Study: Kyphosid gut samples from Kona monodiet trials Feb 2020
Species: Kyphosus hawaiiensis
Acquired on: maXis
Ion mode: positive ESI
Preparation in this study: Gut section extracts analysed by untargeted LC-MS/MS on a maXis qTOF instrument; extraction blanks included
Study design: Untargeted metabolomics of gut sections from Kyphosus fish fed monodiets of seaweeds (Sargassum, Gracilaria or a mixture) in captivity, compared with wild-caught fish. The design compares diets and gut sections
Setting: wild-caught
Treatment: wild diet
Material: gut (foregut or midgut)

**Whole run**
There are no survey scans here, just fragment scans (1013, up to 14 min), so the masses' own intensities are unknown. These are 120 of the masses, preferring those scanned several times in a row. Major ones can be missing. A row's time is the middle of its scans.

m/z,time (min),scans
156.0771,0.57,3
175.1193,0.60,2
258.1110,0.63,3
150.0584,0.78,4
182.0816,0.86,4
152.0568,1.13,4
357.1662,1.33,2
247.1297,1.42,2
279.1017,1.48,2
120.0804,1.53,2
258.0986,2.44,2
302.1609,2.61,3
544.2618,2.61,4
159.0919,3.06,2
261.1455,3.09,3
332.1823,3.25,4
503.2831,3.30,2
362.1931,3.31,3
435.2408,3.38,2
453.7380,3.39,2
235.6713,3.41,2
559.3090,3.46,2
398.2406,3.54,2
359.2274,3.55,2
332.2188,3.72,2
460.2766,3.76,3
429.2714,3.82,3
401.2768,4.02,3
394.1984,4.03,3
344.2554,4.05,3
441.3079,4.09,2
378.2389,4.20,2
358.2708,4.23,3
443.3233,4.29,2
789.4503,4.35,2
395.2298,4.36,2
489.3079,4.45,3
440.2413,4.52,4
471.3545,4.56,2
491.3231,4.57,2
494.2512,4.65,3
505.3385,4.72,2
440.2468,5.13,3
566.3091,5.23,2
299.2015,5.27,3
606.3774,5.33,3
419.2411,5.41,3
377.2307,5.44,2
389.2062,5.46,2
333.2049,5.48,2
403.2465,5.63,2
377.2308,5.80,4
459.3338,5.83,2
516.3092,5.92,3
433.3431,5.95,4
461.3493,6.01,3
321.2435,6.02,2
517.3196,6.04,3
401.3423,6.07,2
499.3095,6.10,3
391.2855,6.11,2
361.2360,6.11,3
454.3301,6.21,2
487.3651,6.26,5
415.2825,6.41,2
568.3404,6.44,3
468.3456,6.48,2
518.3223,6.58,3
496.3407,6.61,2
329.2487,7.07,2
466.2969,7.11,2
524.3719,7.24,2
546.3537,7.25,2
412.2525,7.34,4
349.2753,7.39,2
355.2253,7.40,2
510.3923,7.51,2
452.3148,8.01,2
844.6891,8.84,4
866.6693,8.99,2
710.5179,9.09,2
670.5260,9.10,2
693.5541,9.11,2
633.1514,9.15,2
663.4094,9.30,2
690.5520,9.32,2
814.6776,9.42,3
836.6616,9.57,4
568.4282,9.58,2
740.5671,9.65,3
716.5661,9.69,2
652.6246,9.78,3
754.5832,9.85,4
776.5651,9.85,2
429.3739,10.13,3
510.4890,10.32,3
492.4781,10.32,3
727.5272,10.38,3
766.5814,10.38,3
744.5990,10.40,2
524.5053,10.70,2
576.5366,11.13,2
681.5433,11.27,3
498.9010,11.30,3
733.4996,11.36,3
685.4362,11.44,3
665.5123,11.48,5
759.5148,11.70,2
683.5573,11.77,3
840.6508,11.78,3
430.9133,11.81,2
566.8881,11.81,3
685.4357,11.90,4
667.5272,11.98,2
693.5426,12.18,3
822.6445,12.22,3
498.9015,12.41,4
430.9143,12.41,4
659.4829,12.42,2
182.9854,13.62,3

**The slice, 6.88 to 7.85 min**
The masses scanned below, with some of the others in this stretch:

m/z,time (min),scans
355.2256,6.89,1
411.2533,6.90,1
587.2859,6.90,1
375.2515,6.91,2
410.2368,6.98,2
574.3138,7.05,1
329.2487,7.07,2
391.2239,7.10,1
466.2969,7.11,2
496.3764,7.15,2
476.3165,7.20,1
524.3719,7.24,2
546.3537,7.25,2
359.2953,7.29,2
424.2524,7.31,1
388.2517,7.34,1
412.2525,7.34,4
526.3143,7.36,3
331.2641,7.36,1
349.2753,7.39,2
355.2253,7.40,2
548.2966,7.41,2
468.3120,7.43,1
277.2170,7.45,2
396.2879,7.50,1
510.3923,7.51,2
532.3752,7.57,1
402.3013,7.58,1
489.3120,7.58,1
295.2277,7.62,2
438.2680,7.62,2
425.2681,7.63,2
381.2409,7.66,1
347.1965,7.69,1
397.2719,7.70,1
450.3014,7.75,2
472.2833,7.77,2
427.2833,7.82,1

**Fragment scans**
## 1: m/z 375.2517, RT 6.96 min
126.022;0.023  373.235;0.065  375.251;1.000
Tentative composition C21H36NaO4+. Another ion of the same compound would help confirm this.

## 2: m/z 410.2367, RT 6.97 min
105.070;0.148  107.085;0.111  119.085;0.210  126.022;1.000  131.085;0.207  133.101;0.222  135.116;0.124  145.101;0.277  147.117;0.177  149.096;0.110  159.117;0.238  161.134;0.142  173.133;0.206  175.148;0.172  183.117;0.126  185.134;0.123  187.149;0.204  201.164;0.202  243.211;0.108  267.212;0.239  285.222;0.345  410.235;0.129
[M+H]+ of FA 20:5 amide of taurine, C22H35NO4S; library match, given at the level the spectrum supports. (N-acyl amide).
Fragment ions: 105.070 C8H9+; 107.085 C8H11+; 119.085 C9H11+; 126.022 C2H8NO3S+; 131.085 C10H11+; 133.101 C10H13+; 135.116 C10H15+; 145.101 C11H13+; 147.117 C11H15+; 149.096 C10H13O+; 159.117 C12H15+; 173.133 C13H17+; 175.148 C13H19+; 183.117 C14H15+; 201.164 C15H21+; 243.211 C18H27+; 285.222 C20H29O+; 410.235 C22H36NO4S+ (precursor)

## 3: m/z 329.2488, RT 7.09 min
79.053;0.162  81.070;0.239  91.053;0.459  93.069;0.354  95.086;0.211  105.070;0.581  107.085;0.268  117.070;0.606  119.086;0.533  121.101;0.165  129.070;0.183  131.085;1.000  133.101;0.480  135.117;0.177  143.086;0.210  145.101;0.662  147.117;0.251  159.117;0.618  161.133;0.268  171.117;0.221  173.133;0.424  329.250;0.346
Likely the lipid FA 22:5;O (C22H34O3, [M+H-H2O]+).
Fragment ions: 79.053 C6H7+; 81.070 C6H9+; 91.053 C7H7+; 93.069 C7H9+; 95.086 C7H11+; 105.070 C8H9+; 107.085 C8H11+; 117.070 C9H9+; 119.086 C9H11+; 121.101 C9H13+; 129.070 C10H9+; 131.085 C10H11+; 133.101 C10H13+; 135.117 C10H15+; 143.086 C11H11+; 145.101 C11H13+; 147.117 C11H15+; 159.117 C12H15+; 161.133 C12H17+; 171.117 C13H15+; 173.133 C13H17+; 329.250 C22H33O2+ (precursor)

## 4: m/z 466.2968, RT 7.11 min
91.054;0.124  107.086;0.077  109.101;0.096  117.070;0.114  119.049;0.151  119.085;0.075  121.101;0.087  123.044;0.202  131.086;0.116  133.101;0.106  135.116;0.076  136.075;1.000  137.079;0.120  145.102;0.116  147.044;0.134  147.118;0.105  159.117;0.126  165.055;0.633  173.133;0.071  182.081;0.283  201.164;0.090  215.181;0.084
Lipid FA 20:5 amide of tyrosine (C29H39NO4, [M+H]+), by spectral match.
Fragment ions: 91.054 C7H7+; 107.086 C8H11+; 117.070 C9H9+; 119.049 C8H7O+; 119.085 C9H11+; 121.101 C9H13+; 123.044 C7H7O2+; 131.086 C10H11+; 133.101 C10H13+; 135.116 C10H15+; 136.075 C8H10NO+; 145.102 C11H13+; 147.044 C9H7O2+; 159.117 C12H15+; 165.055 C9H9O3+; 182.081 C9H12NO3+; 201.164 C15H21+

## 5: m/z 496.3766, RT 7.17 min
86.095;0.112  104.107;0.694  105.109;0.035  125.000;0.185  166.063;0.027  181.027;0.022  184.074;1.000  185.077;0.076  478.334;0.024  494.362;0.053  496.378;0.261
Likely the lipid LPC O-17:0 (C25H54NO6P, [M+H]+).
Fragment ions: 86.095 C5H12N+; 104.107 C5H14NO+; 125.000 C2H6O4P+; 184.074 C5H15NO4P+; 496.378 C25H55NO6P+ (precursor)

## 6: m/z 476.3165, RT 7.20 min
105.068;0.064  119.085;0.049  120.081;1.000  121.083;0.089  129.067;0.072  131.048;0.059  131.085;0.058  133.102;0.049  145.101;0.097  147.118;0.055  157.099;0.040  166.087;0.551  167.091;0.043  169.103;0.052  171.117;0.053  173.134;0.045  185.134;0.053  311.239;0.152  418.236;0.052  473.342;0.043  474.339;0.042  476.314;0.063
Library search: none. Formula: undetermined. Fragments with one fitting formula: 171.117 C13H15+, 145.101 C11H13+, 131.085 C10H11+, 120.081 C8H10N+. Possible markers: 120.081 (phenylalanine immonium).

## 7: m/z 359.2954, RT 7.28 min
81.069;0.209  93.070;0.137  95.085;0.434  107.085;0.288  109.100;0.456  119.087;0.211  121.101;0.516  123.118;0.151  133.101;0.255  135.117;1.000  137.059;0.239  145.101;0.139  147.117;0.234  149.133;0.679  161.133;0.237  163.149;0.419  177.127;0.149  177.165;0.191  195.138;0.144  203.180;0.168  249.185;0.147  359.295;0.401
[M+H-H2O]+ of C24H40O3; best candidate, uncertain: Lithocholic acid, CC(CCC(=O)O)C1CCC2C3CCC4CC(O)CCC4(C)C3CCC12C. Likely class: Steroids and steroid derivatives.
Candidates for C24H40O3 [M+H-H2O]+, with the chance of each: Lithocholic acid, CC(CCC(=O)O)C1CCC2C3CCC4CC(O)CCC4(C)C3CCC12C 0.60; CC(CCC(=O)O)C1CCC2C3CCC4CCCC(O)C4(C)C3CCC12C 0.04; 7alpha-Hydroxy-5beta-cholan-24-oic Acid, CC(CCC(=O)O)C1CCC2C3C(O)CC4CCCCC4(C)C3CCC12C 0.03; something else 0.33
Fragment ions: 81.069 C6H9+; 93.070 C7H9+; 95.085 C7H11+; 107.085 C8H11+; 109.100 C8H13+; 121.101 C9H13+; 133.101 C10H13+; 135.117 C10H15+; 137.059 C8H9O2+; 145.101 C11H13+; 147.117 C11H15+; 149.133 C11H17+; 161.133 C12H17+; 163.149 C12H19+; 177.127 C12H17O+; 195.138 C12H19O2+; 249.185 C16H25O2+; 359.295 C24H39O2+ (precursor)

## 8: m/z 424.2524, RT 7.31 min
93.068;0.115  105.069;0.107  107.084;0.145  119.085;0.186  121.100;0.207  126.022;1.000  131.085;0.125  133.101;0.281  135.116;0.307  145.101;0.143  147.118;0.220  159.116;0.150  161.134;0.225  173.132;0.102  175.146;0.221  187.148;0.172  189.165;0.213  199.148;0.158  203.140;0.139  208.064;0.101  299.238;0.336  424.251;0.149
Composition C23H38NO4S+; not identified further.
Fragment ions: 107.084 C8H11+; 119.085 C9H11+; 126.022 C2H8NO3S+; 131.085 C10H11+; 133.101 C10H13+; 135.116 C10H15+; 145.101 C11H13+; 159.116 C12H15+; 173.132 C13H17+; 187.148 C14H19+; 199.148 C15H19+; 208.064 C7H14NO4S+; 299.238 C21H31O+; 424.251 C23H38NO4S+ (precursor)

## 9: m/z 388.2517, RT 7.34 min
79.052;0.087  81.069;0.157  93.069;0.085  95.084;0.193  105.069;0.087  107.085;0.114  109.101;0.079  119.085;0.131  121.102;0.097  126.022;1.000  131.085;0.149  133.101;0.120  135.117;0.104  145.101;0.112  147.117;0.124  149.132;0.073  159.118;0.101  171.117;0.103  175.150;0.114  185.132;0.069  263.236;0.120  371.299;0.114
Tentative: FA 18:2 amide of taurine (C20H37NO4S, [M+H]+). Belongs to N-acyl amide.
Fragment ions: 93.069 C7H9+; 105.069 C8H9+; 107.085 C8H11+; 109.101 C8H13+; 119.085 C9H11+; 121.102 C9H13+; 126.022 C2H8NO3S+; 133.101 C10H13+; 135.117 C10H15+; 147.117 C11H15+; 149.132 C11H17+; 263.236 C18H31O+

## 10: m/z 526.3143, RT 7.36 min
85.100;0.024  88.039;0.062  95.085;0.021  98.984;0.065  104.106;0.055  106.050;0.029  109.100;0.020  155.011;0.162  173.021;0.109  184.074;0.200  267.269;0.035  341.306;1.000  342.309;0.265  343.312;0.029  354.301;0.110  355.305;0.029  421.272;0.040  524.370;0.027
Tentatively the lipid LPS 18:0 (C24H48NO9P, [M+H]+).
Fragment ions: 88.039 C3H6NO2+; 98.984 H4O4P+; 104.106 C5H14NO+; 155.011 C3H8O5P+; 173.021 C3H10O6P+; 184.074 C5H15NO4P+; 341.306 C21H41O3+; 354.301 C21H40NO3+

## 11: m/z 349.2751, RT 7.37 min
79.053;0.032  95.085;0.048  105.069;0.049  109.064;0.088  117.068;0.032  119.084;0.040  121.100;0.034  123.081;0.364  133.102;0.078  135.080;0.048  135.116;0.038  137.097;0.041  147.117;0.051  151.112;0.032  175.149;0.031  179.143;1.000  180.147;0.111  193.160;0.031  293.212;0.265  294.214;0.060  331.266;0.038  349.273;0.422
Likely formula C22H36O3 ([M+H]+, ion C22H37O3+).
Candidates for C22H36O3 [M+H]+, with the chance of each: 12,15-Epoxy-13,14-dimethyleicosa-10,12,14-trienoic acid, CCCCCc1oc(C=CCCCCCCCCC(=O)O)c(C)c1C 0.38; something else 0.62
Fragment ions: 95.085 C7H11+; 119.084 C9H11+; 123.081 C8H11O+; 135.080 C9H11O+; 137.097 C9H13O+; 147.117 C11H15+; 179.143 C12H19O+; 293.212 C18H29O3+; 349.273 C22H37O3+ (precursor)

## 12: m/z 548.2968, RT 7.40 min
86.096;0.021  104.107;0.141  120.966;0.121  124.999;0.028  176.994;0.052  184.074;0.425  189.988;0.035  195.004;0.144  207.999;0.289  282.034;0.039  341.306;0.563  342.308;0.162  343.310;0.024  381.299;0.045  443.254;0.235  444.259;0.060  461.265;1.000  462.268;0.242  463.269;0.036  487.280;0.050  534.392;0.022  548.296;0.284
Appears at about the same time as scan 10, and together they fit one molecule, C24H48NO9P, as [M+H]+ there and [M+Na]+ here. Tentatively the lipid LPS 18:0 (C24H48NO9P, [M+Na]+).
Fragment ions: 104.107 C5H14NO+; 195.004 C3H9NaO6P+; 207.999 C3H8NNaO6P+; 341.306 C21H41O3+; 381.299 C23H41O4+; 487.280 C23H45NaO7P+; 548.296 C24H48NNaO9P+ (precursor)

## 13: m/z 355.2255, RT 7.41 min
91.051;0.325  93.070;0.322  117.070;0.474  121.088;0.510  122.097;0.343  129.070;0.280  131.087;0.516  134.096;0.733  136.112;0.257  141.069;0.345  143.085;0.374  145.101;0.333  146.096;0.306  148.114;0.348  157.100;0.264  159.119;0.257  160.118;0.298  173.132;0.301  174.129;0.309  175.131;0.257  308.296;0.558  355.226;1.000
Tentative composition C21H32NaO3+. This scan alone may not settle the call.

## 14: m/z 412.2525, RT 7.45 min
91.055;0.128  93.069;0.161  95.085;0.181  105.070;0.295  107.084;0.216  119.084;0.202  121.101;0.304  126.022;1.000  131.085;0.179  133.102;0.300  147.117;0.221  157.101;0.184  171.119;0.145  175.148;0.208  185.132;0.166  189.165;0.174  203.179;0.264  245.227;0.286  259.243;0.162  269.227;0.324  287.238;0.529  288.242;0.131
C22H37NO4S, seen as [M+H]+: FA 20:4 amide of taurine. Class: N-acyl amide.
Fragment ions: 91.055 C7H7+; 95.085 C7H11+; 105.070 C8H9+; 119.084 C9H11+; 121.101 C9H13+; 126.022 C2H8NO3S+; 131.085 C10H11+; 147.117 C11H15+; 157.101 C12H13+; 175.148 C13H19+; 185.132 C14H17+; 203.179 C15H23+; 245.227 C18H29+; 269.227 C20H29+; 287.238 C20H31O+

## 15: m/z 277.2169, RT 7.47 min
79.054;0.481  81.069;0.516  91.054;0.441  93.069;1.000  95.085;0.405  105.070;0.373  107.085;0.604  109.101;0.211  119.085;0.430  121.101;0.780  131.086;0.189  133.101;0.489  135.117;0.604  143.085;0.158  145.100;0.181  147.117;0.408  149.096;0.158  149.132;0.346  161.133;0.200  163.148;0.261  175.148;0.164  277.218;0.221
Composition C18H29O2+; not identified further.
Fragment ions: 79.054 C6H7+; 81.069 C6H9+; 91.054 C7H7+; 93.069 C7H9+; 95.085 C7H11+; 105.070 C8H9+; 107.085 C8H11+; 109.101 C8H13+; 119.085 C9H11+; 121.101 C9H13+; 131.086 C10H11+; 133.101 C10H13+; 135.117 C10H15+; 143.085 C11H11+; 145.100 C11H13+; 147.117 C11H15+; 149.096 C10H13O+; 149.132 C11H17+; 161.133 C12H17+; 163.148 C12H19+; 175.148 C13H19+; 277.218 C18H29O2+ (precursor)

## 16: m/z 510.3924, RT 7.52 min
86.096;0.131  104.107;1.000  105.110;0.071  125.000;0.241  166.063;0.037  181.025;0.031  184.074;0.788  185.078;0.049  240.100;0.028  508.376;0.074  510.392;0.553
[M+H]+ of LPC O-18:0, C26H56NO6P; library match, given at the level the spectrum supports.
Fragment ions: 86.096 C5H12N+; 104.107 C5H14NO+; 125.000 C2H6O4P+; 166.063 C5H13NO3P+; 184.074 C5H15NO4P+; 510.392 C26H57NO6P+ (precursor)

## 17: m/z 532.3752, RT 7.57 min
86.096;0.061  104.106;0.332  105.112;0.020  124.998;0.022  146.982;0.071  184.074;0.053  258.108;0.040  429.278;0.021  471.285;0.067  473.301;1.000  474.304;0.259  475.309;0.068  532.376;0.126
Appears at about the same time as scan 16, and the two masses fit one molecule, C26H56NO6P, as [M+H]+ there and [M+Na]+ here. LPC O-18:0, C26H56NO6P, [M+Na]+ (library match). (ether lysophosphatidylcholine).
Fragment ions: 86.096 C5H12N+; 146.982 C2H5NaO4P+; 473.301 C23H47NaO6P+; 532.376 C26H56NNaO6P+ (precursor)

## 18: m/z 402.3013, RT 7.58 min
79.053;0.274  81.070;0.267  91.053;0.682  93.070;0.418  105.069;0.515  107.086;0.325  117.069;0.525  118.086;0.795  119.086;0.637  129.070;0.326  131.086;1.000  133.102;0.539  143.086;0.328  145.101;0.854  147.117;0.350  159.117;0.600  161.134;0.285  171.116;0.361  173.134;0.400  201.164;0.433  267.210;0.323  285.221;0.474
Lipid FA 20:5 amide of valine (C25H39NO3, [M+H]+), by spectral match. Belongs to N-acyl amide.
Fragment ions: 81.070 C6H9+; 91.053 C7H7+; 93.070 C7H9+; 105.069 C8H9+; 107.086 C8H11+; 117.069 C9H9+; 118.086 C5H12NO2+; 119.086 C9H11+; 129.070 C10H9+; 131.086 C10H11+; 133.102 C10H13+; 143.086 C11H11+; 145.101 C11H13+; 147.117 C11H15+; 159.117 C12H15+; 171.116 C13H15+; 201.164 C15H21+; 267.210 C20H27+; 285.221 C20H29O+

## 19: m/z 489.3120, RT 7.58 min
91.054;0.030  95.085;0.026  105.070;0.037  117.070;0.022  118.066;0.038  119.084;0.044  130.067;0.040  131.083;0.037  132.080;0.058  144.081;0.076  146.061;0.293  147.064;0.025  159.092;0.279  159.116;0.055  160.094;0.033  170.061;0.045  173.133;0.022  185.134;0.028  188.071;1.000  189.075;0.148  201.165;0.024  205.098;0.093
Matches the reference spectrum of FA 20:5 amide of tryptophan: C31H40N2O3, ion [M+H]+. Class: N-acyl amide.
Fragment ions: 91.054 C7H7+; 95.085 C7H11+; 105.070 C8H9+; 117.070 C9H9+; 118.066 C8H8N+; 132.080 C9H10N+; 144.081 C10H10N+; 146.061 C9H8NO+; 159.092 C10H11N2+; 205.098 C11H13N2O2+

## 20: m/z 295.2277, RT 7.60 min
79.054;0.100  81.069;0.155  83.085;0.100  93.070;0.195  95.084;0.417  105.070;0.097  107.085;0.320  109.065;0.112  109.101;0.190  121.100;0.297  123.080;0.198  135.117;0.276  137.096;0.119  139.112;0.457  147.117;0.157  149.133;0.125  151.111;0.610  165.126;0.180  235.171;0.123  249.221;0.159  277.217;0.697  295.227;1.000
Likely formula C18H30O3 ([M+H]+, ion C18H31O3+).
Candidates for C18H30O3 [M+H]+, with the chance of each: CCCc1oc(CCCCCCCCC(=O)O)c(C)c1C 0.45; 5-pentyl-2-furannonanoic acid, CCCCCc1ccc(CCCCCCCCC(=O)O)o1 0.03; something else 0.52
Fragment ions: 79.054 C6H7+; 81.069 C6H9+; 83.085 C6H11+; 93.070 C7H9+; 105.070 C8H9+; 107.085 C8H11+; 109.065 C7H9O+; 109.101 C8H13+; 123.080 C8H11O+; 135.117 C10H15+; 137.096 C9H13O+; 139.112 C9H15O+; 147.117 C11H15+; 149.133 C11H17+; 151.111 C10H15O+; 165.126 C11H17O+; 249.221 C17H29O+; 277.217 C18H29O2+; 295.227 C18H31O3+ (precursor)

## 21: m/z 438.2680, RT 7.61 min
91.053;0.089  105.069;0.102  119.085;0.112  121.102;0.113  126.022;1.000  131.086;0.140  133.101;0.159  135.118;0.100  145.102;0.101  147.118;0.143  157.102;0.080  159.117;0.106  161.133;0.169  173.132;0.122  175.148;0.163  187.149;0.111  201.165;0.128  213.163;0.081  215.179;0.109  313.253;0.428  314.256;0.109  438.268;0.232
Tentatively the lipid FA 22:5 amide of taurine (C24H39NO4S, [M+H]+).
Fragment ions: 91.053 C7H7+; 105.069 C8H9+; 119.085 C9H11+; 121.102 C9H13+; 126.022 C2H8NO3S+; 133.101 C10H13+; 135.118 C10H15+; 145.102 C11H13+; 157.102 C12H13+; 159.117 C12H15+; 161.133 C12H17+; 173.132 C13H17+; 175.148 C13H19+; 213.163 C16H21+; 215.179 C16H23+; 313.253 C22H33O+; 438.268 C24H40NO4S+ (precursor)

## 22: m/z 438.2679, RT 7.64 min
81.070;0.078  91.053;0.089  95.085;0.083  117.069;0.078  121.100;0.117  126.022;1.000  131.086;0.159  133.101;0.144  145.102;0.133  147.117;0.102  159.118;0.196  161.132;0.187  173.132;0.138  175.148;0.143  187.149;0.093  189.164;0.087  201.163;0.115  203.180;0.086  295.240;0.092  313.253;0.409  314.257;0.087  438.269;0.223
Tentatively the lipid FA 22:5 amide of taurine (C24H39NO4S, [M+H]+).
Fragment ions: 81.070 C6H9+; 95.085 C7H11+; 117.069 C9H9+; 121.100 C9H13+; 126.022 C2H8NO3S+; 131.086 C10H11+; 133.101 C10H13+; 145.102 C11H13+; 147.117 C11H15+; 161.132 C12H17+; 173.132 C13H17+; 175.148 C13H19+; 189.164 C14H21+; 201.163 C15H21+; 203.180 C15H23+; 313.253 C22H33O+; 438.269 C24H40NO4S+ (precursor)

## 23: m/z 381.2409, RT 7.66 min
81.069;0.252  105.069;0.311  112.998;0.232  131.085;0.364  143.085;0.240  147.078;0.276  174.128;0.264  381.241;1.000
[M+Na]+ of C23H34O3; best candidate, uncertain: Pregnenolone acetate, CC(=O)OC1CCC2(C)C(=CCC3C2CCC2(C)C(C(C)=O)CCC32)C1.
Candidates for C23H34O3 [M+Na]+, with the chance of each: Pregnenolone acetate, CC(=O)OC1CCC2(C)C(=CCC3C2CCC2(C)C(C(C)=O)CCC32)C1 0.55; something else 0.45
Fragment ions: 81.069 C6H9+; 105.069 C8H9+; 131.085 C10H11+; 143.085 C11H11+; 147.078 C8H12NaO+; 381.241 C23H34NaO3+ (precursor)

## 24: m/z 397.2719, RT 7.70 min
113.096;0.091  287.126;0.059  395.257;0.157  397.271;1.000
Tentative composition C24H38NaO3+.

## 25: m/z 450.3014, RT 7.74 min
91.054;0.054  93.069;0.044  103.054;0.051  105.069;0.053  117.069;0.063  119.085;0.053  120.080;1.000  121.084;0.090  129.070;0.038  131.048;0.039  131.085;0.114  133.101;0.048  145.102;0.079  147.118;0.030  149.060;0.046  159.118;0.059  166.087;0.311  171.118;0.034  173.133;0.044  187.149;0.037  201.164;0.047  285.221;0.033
FA 20:5 amide of phenylalanine, C29H39NO3, [M+H]+ (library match).
Fragment ions: 91.054 C7H7+; 93.069 C7H9+; 103.054 C8H7+; 105.069 C8H9+; 117.069 C9H9+; 119.085 C9H11+; 120.080 C8H10N+; 129.070 C10H9+; 131.048 C9H7O+; 131.085 C10H11+; 133.101 C10H13+; 145.102 C11H13+; 147.118 C11H15+; 149.060 C9H9O2+; 166.087 C9H12NO2+; 173.133 C13H17+; 187.149 C14H19+; 201.164 C15H21+; 285.221 C20H29O+

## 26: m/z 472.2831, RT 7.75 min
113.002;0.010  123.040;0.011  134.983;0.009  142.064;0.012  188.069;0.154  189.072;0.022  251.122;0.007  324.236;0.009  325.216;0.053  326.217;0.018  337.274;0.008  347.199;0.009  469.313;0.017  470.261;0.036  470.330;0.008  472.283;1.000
Comes out with scan 25, and together they fit one molecule, C29H39NO3, as [M+H]+ there and [M+Na]+ here. That would make the ion C29H39NNaO3+.

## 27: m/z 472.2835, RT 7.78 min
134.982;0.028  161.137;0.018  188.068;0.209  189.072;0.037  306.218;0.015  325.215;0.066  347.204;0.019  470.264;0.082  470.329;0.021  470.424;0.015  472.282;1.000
Appears at about the same time as scan 25, and the two masses fit one molecule, C29H39NO3, as [M+H]+ there and [M+Na]+ here. Tentatively the lipid FA 20:5 amide of phenylalanine (C29H39NO3, [M+Na]+). Another ion of the same compound would help confirm this.
Fragment ions: 188.068 C9H11NNaO2+; 306.218 C20H29NNa+; 325.215 C22H29O2+; 472.282 C29H39NNaO3+ (precursor)

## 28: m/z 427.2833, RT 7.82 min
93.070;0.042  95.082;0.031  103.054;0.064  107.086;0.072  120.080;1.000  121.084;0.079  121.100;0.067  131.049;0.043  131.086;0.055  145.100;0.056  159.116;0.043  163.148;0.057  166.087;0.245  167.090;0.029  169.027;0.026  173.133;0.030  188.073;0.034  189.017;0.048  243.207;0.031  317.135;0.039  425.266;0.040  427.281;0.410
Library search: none. Formula: undetermined. Fragments with one fitting formula: 166.087 C9H12NO2+, 163.148 C12H19+, 145.100 C11H13+, 131.086 C10H11+, 120.080 C8H10N+, 107.086 C8H11+, 103.054 C8H7+. Possible markers: 120.080 (phenylalanine immonium).

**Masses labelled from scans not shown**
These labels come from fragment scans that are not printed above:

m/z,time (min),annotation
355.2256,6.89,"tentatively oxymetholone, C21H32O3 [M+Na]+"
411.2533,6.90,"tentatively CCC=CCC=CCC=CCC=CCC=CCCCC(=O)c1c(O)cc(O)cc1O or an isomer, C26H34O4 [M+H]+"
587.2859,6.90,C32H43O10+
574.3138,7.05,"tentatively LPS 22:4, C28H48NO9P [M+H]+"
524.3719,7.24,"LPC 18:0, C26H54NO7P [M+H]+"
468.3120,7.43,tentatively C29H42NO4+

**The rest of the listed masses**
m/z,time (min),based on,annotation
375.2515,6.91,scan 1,tentatively C21H36NaO4+
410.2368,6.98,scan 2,"putatively FA 20:5 amide of taurine, C22H35NO4S [M+H]+"
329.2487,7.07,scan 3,"likely FA 22:5;O, C22H34O3 [M+H-H2O]+"
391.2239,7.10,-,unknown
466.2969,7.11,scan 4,"putatively FA 20:5 amide of tyrosine, C29H39NO4 [M+H]+"
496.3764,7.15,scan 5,"likely LPC O-17:0, C25H54NO6P [M+H]+"
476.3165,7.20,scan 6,unknown
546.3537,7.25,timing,probably [M+Na]+ of the molecule that gives 524.3719 (LPC 18:0)
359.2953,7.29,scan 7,"tentatively Lithocholic acid, C24H40O3 [M+H-H2O]+"
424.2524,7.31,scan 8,C23H38NO4S+
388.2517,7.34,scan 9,"tentatively FA 18:2 amide of taurine or an isomer, C20H37NO4S [M+H]+"
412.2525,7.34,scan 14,"putatively FA 20:4 amide of taurine, C22H37NO4S [M+H]+"
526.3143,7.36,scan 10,"tentatively LPS 18:0, C24H48NO9P [M+H]+"
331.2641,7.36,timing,probably [M+H-H2O]+ of the molecule that gives 349.2753 (C22H36O3)
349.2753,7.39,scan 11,probably C22H36O3 [M+H]+
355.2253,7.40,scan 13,tentatively C21H32NaO3+
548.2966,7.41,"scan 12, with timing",probably [M+Na]+ of the molecule that gives 526.3143 (tentatively LPS 18:0)
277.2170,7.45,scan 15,C18H29O2+
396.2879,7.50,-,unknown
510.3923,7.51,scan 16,"putatively LPC O-18:0, C26H56NO6P [M+H]+"
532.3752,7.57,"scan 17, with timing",probably [M+Na]+ of the molecule that gives 510.3923 (putatively LPC O-18:0)
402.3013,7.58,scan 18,"putatively FA 20:5 amide of valine, C25H39NO3 [M+H]+"
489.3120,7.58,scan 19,"putatively FA 20:5 amide of tryptophan, C31H40N2O3 [M+H]+"
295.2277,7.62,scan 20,probably C18H30O3 [M+H]+
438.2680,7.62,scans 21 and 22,"tentatively FA 22:5 amide of taurine, C24H39NO4S [M+H]+"
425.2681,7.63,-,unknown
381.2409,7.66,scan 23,"tentatively Pregnenolone acetate, C23H34O3 [M+Na]+"
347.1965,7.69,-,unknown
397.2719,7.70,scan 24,tentatively C24H38NaO3+
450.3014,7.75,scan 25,"putatively FA 20:5 amide of phenylalanine, C29H39NO3 [M+H]+"
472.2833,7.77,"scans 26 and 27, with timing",probably [M+Na]+ of the molecule that gives 450.3014 (putatively FA 20:5 amide of phenylalanine)
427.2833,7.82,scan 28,unknown

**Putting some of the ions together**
- At 7.24 min, 2 masses probably come from one molecule, LPC 18:0 (C26H54NO7P): 524.3719 [M+H]+ and 546.3537 [M+Na]+.
- At 7.36 min, 2 masses probably come from one molecule, tentatively LPS 18:0 (C24H48NO9P): 526.3143 [M+H]+ and 548.2966 [M+Na]+.
- At 7.39 min, 2 masses probably come from one molecule, C22H36O3: 349.2753 [M+H]+ and 331.2641 [M+H-H2O]+.
- At 7.51 min, 2 masses probably come from one molecule, putatively LPC O-18:0 (C26H56NO6P): 510.3923 [M+H]+ and 532.3752 [M+Na]+.
- At 7.75 min, 2 masses probably come from one molecule, putatively FA 20:5 amide of phenylalanine (C29H39NO3): 450.3014 [M+H]+ and 472.2833 [M+Na]+.